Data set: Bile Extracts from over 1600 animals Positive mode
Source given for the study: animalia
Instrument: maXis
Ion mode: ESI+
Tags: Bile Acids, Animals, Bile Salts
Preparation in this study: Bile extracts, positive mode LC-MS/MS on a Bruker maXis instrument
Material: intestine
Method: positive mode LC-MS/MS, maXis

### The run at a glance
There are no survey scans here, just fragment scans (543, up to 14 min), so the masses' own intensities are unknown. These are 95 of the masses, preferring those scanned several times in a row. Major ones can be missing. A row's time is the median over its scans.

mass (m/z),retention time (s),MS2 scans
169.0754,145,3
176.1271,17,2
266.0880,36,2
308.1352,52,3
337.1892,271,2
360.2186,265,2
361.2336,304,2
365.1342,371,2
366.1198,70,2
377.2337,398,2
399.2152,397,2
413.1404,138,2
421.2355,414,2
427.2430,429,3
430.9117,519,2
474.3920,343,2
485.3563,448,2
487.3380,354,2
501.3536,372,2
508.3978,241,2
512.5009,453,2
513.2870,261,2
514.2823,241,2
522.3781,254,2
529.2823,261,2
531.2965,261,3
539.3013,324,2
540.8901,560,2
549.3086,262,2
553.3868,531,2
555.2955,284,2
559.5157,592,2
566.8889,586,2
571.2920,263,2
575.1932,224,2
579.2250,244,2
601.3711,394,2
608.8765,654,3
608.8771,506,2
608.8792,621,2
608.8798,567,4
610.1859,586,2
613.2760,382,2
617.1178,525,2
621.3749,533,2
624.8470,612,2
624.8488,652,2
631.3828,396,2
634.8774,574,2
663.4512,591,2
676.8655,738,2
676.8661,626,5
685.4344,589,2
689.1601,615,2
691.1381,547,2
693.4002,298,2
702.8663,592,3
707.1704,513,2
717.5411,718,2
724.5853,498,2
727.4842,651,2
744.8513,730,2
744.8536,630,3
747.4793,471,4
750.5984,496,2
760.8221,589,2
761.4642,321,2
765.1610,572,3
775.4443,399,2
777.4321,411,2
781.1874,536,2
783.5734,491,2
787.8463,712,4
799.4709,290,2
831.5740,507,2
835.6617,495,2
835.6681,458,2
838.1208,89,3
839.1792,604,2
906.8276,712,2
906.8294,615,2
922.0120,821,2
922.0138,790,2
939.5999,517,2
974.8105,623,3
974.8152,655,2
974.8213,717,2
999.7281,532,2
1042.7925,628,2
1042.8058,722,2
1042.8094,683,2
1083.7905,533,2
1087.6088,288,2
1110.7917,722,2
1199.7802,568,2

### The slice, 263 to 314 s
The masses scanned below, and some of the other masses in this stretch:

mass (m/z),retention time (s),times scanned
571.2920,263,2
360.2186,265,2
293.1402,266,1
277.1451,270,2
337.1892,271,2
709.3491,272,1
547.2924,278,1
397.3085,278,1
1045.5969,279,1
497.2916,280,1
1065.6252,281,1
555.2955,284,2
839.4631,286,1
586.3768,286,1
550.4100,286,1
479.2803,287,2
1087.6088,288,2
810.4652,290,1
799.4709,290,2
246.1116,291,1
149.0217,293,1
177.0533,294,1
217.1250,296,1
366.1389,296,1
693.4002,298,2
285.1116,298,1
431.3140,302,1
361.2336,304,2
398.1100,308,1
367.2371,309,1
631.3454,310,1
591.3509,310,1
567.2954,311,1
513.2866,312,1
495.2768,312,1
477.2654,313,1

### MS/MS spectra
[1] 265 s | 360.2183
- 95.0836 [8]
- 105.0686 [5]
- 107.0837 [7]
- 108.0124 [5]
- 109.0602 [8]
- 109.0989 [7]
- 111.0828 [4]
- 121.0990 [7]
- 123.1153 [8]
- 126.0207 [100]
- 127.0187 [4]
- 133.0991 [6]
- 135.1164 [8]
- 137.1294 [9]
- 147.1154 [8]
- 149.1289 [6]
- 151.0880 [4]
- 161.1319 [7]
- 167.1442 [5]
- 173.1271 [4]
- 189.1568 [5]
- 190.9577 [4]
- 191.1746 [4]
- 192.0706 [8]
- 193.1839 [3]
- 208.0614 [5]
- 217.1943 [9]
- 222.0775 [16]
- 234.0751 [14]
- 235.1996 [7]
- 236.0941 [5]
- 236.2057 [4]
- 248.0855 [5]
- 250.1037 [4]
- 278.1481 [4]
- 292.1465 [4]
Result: By mass alone: 161.1319 C12H17+, 135.1164 C10H15+.

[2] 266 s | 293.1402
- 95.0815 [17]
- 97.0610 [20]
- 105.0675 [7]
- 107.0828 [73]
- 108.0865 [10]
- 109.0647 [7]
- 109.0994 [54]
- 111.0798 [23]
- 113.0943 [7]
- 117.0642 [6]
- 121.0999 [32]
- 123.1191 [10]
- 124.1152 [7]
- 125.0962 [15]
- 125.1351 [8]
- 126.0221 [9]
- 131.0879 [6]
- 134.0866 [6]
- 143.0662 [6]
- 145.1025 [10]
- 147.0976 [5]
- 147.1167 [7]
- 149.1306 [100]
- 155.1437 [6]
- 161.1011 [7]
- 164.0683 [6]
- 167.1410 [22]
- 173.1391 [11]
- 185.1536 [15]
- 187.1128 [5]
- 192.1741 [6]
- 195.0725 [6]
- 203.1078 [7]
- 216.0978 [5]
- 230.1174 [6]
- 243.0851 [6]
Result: By mass alone: 155.1437 C10H19O+, 147.1167 C11H15+.

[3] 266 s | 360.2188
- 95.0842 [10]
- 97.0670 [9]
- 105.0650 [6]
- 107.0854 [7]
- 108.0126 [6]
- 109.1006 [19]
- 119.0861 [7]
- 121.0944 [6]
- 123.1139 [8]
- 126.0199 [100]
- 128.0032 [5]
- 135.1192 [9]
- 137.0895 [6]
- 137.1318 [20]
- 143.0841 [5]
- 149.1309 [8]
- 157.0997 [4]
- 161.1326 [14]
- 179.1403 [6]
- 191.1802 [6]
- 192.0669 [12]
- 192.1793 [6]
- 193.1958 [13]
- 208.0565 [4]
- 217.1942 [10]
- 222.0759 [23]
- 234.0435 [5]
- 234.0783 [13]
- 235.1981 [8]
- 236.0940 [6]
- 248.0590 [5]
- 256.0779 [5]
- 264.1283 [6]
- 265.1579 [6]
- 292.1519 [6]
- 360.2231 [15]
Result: By mass alone: 161.1326 C12H17+, 137.1318 C10H17+, 119.0861 C9H11+, 109.1006 C8H13+, 107.0854 C8H11+, 105.0650 C3H9N2O2+.

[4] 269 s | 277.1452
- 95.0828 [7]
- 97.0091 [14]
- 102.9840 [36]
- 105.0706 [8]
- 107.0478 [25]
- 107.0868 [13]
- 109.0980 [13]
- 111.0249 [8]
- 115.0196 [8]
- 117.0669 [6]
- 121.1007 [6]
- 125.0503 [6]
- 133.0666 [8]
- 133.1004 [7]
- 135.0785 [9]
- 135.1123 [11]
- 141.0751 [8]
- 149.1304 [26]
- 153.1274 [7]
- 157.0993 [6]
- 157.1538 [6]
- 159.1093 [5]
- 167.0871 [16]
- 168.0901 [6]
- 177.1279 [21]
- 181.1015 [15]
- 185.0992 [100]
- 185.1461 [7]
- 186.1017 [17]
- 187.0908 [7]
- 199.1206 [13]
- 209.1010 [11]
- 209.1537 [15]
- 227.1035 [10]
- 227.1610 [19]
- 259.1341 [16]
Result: Neutral losses: H2O to 259.1341. By mass alone: 121.1007 C9H13+, 105.0706 C8H9+.

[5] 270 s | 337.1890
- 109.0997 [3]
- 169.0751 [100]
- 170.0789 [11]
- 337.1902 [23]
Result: Ion formula C21H25N2O2+; adduct and structure open. (p = 0.96).
Peak assignments:
- 169.0751 C11H9N2+
- 337.1902 C21H25N2O2+ precursor

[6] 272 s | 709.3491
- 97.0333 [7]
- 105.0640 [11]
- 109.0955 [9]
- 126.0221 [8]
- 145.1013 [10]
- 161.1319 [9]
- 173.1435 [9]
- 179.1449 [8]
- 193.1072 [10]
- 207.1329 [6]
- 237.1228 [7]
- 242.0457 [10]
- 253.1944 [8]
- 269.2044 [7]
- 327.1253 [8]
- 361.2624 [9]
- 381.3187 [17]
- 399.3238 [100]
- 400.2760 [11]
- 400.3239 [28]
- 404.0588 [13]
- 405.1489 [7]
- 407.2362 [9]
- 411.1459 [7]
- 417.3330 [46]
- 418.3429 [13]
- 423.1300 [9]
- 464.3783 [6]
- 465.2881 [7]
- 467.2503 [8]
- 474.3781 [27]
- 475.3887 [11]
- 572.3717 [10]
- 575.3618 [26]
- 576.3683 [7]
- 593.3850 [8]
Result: By mass alone: 161.1319 C12H17+, 145.1013 C11H13+.

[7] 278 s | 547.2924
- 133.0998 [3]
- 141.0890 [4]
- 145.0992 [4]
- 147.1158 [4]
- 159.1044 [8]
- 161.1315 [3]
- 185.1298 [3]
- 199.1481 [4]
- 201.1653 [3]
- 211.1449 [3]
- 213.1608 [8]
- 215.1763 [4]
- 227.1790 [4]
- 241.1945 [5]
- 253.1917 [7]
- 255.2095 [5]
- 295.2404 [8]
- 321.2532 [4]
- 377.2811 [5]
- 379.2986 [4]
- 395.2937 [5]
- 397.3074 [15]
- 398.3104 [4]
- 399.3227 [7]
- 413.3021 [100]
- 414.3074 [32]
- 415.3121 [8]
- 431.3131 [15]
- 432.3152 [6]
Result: Likely formula C27H46O9S ([M+H]+, ion C27H47O9S+). Much of the strong signal is not assigned to this ion.

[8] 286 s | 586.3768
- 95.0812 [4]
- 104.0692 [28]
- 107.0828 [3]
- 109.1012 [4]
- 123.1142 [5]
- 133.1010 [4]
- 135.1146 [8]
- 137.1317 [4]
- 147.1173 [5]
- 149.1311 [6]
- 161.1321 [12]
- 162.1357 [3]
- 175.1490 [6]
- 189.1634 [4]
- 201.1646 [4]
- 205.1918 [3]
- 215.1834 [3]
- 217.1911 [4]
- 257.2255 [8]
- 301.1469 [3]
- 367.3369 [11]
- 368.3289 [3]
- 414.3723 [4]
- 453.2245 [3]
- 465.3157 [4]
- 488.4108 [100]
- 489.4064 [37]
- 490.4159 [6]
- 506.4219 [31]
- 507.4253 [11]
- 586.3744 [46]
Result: Neutral losses: SO3 to 506.4219. By mass alone: 161.1321 C12H17+, 147.1173 C11H15+, 104.0692 C4H10NO2+.

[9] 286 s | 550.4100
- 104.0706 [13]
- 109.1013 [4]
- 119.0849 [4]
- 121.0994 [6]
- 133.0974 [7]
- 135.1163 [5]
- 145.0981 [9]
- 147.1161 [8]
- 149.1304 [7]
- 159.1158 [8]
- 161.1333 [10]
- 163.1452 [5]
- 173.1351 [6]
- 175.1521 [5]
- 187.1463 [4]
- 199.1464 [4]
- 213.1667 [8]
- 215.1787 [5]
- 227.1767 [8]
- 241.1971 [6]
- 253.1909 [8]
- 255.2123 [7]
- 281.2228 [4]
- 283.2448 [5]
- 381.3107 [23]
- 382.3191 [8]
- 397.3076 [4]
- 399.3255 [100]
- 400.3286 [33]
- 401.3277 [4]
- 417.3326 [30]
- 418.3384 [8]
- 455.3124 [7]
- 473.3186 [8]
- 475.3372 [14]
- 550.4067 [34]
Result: Best ion formula, uncertain: C32H56NO6+. (p = 0.57).
Peak assignments:
- 104.0706 C4H10NO2+
- 119.0849 C9H11+
- 135.1163 C10H15+
- 147.1161 C11H15+
- 159.1158 C12H15+
- 161.1333 C12H17+
- 215.1787 C16H23+
- 255.2123 C19H27+
- 399.3255 C27H43O2+
- 417.3326 C27H45O3+
- 455.3124 C29H43O4+
- 550.4067 C32H56NO6+ precursor

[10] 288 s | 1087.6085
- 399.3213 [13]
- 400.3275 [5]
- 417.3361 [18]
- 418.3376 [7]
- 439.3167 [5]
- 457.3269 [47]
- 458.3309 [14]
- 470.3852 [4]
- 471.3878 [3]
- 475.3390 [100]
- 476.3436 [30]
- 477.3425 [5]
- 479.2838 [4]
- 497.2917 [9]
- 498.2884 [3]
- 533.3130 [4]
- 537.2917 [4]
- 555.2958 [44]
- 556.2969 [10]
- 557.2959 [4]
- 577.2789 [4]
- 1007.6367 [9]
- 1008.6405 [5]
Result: Ion formula C54H96NaO16S2+; adduct and structure open. (p = 0.97).
Peak assignments:
- 399.3213 C25H44NaO2+

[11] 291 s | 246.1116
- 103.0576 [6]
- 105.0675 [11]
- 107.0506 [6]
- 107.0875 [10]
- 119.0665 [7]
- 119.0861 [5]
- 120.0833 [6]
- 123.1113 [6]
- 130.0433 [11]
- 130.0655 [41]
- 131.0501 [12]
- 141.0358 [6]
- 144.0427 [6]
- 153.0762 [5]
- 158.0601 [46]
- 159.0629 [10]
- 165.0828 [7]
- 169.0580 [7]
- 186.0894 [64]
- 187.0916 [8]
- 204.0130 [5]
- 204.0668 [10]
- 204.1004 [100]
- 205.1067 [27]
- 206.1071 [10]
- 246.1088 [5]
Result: Neutral losses: C2H2O to 204.1004. By mass alone: 130.0655 C9H8N+, 119.0861 C9H11+. Possible markers: 130.0655 (indole methylene).

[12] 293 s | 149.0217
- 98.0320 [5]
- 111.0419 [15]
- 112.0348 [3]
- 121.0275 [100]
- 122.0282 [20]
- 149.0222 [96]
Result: Ion formula C8H5O3+; adduct and structure open. May be an in-source fragment. (p = 1.00).
Peak assignments:
- 121.0275 C7H5O2+ loss of CO
- 149.0222 C8H5O3+ precursor

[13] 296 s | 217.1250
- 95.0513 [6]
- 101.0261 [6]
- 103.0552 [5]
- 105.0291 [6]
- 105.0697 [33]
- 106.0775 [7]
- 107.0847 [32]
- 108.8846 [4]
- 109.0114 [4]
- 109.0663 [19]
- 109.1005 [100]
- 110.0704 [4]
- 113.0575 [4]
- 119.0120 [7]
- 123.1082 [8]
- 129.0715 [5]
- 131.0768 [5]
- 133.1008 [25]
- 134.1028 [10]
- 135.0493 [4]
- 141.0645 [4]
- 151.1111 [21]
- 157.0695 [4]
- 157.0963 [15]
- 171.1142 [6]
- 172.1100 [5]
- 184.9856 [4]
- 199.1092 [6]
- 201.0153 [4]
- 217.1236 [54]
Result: Candidate ion formulas, none certain: C11H21O2S+, score 0.68. Under C11H21O2S+: peaks explained: 151.1111 C10H15O+, 133.1008 C10H13+, 109.1005 C8H13+, 109.0114 C6H5S+, 107.0847 C8H11+, 105.0697 C8H9+, 103.0552 C8H7+.

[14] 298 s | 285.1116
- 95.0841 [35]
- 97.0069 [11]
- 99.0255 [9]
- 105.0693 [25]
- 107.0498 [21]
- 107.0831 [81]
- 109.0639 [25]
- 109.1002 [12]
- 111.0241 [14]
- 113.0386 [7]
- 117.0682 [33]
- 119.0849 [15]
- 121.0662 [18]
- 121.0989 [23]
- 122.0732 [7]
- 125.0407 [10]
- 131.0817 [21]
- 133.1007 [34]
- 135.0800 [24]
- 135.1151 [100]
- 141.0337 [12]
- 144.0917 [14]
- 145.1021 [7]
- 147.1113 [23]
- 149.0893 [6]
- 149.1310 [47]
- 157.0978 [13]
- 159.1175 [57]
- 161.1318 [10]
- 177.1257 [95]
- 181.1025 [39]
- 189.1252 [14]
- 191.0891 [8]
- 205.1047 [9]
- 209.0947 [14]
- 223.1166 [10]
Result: Neutral losses: C2H8NO4P to 144.0917. By mass alone: 159.1175 C12H15+, 147.1113 C6H15N2O2+, 145.1021 C11H13+, 133.1007 C10H13+, 119.0849 C9H11+, 113.0386 C9H5+, 107.0498 C7H7O+, 105.0693 C8H9+.

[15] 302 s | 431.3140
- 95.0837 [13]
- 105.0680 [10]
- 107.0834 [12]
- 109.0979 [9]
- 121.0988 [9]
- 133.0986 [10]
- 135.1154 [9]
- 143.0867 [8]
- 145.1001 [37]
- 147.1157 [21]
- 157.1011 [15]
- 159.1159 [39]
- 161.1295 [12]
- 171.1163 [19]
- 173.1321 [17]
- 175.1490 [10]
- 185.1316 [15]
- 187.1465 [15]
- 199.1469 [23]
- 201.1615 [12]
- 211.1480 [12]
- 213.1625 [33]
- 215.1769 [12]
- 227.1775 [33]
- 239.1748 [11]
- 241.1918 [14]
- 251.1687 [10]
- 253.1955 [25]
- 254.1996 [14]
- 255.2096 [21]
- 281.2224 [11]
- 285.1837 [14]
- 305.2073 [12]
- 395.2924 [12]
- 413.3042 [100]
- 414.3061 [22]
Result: C27H46O6, [M+H-2H2O]+, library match (level 2). SMILES C12CCC(C(C)CCCC(CO)C(=O)O)C1(C)C(O)CC1C2C(O)CC2CC(O)CCC21C Ambiguous: Varanic acid (CC(CCC(O)C(C)C(=O)O)C1CCC2C3C(O)CC4CC(O)CCC4(C)C3CC(O)C12C) fits too.
Peak assignments:
- 135.1154 C10H15+
- 145.1001 C11H13+
- 147.1157 C11H15+
- 157.1011 C12H13+
- 159.1159 C12H15+
- 171.1163 C13H15+
- 173.1321 C13H17+
- 175.1490 C13H19+
- 185.1316 C14H17+
- 187.1465 C14H19+
- 199.1469 C15H19+
- 213.1625 C16H21+
- 227.1775 C17H23+
- 253.1955 C19H25+
- 255.2096 C19H27+
- 285.1837 C19H25O2+
- 395.2924 C27H39O2+ loss of 2 H2O
- 413.3042 C27H41O3+ loss of H2O

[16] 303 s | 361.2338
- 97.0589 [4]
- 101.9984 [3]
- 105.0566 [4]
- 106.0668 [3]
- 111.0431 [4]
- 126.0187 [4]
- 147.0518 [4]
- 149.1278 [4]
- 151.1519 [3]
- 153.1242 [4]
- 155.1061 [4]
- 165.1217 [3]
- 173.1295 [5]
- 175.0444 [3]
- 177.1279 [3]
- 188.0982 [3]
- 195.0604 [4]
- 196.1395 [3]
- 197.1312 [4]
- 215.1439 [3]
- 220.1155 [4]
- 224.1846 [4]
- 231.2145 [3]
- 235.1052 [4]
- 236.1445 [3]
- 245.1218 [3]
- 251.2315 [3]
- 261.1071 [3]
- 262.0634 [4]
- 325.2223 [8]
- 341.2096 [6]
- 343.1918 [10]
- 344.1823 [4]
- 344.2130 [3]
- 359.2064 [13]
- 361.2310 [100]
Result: By mass alone: 149.1278 C6H17N2O2+, 126.0187 C5H4NO3+.

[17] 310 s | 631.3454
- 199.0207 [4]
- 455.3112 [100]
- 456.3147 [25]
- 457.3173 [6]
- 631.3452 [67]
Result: Likely formula C33H52O10 ([M+Na]+, ion C33H52NaO10+). (p = 0.85). Class: Steroids and steroid derivatives.
Peak assignments:
- 455.3112 C27H44NaO4+
- 631.3452 C33H52NaO10+ precursor

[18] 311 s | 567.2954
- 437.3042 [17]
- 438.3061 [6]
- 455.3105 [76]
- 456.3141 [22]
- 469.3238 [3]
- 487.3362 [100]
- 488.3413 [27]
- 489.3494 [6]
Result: Likely formula C28H48O8S ([M+Na]+, ion C28H48NaO8S+). (p = 0.94).
Peak assignments:
- 455.3105 C27H44NaO4+
- 487.3362 C28H48NaO5+ loss of SO3

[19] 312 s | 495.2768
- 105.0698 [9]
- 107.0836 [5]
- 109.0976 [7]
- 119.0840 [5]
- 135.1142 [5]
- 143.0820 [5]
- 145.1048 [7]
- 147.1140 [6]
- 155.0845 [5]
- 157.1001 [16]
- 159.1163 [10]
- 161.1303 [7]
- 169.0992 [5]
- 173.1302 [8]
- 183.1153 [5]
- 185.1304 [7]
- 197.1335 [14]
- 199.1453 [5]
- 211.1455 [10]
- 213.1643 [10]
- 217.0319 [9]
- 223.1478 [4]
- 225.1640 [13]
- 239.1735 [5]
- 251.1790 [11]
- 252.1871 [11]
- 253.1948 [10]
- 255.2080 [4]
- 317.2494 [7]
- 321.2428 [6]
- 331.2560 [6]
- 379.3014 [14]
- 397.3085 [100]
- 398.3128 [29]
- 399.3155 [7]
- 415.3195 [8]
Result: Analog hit: a known compound | CC(CCCC(C)(O)COS(=O)(=O)O)C1CCC2C3C(O)CC4CC(O)CCC4(C)C3CC(O)C12C | [M+H-2H2O]+ | delta -2.0157 | -H2. Ion formula C27H43O6S+. The formula is firmer than the structure.
Peak assignments:
- 105.0698 C8H9+
- 145.1048 C8H17S+
- 155.0845 C12H11+
- 157.1001 C12H13+
- 159.1163 C12H15+
- 183.1153 C14H15+
- 197.1335 C15H17+
- 213.1643 C16H21+
- 223.1478 C17H19+
- 225.1640 C17H21+
- 251.1790 C19H23+
- 252.1871 C19H24+•
- 253.1948 C19H25+
- 379.3014 C24H43OS+
- 397.3085 C27H41O2+ loss of H2O4S
- 415.3195 C27H43O3+ loss of SO3

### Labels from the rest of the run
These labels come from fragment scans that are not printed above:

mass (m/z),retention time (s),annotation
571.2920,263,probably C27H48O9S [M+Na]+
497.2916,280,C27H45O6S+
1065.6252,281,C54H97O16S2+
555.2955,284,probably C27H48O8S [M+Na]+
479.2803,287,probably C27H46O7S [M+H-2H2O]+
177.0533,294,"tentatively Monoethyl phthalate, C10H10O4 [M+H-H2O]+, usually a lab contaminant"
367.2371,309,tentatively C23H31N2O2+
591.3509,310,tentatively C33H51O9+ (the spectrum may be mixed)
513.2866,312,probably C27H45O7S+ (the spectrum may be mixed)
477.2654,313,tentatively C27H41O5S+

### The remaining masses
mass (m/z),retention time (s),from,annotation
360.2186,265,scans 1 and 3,unknown
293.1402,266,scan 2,unknown
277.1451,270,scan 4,unknown
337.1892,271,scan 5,C21H25N2O2+
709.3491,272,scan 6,unknown
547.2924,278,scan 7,probably C27H46O9S [M+H]+ (the spectrum may be mixed)
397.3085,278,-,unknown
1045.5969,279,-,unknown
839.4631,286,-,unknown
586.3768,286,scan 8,unknown
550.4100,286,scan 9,tentatively C32H56NO6+
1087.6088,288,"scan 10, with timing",probably [2M+Na]+ of the molecule that gives 555.2955 (C27H48O8S)
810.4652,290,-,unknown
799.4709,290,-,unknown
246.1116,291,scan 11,unknown
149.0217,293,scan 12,C8H5O3+
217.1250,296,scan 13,unknown
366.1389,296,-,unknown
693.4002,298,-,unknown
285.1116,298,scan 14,unknown
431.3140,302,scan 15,"putatively CC(CCCC(CO)C(=O)O)C1CCC2C3C(O)CC4CC(O)CCC4(C)C3CC(O)C12C or an isomer, C27H46O6 [M+H-2H2O]+"
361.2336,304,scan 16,unknown
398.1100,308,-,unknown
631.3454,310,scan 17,probably C33H52O10 [M+Na]+
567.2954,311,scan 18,probably C28H48O8S [M+Na]+
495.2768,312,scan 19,C27H43O6S+

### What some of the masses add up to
- At 284 s, 2 masses probably come from one molecule, C27H48O8S: 555.2955 [M+Na]+ and 1087.6088 [2M+Na]+.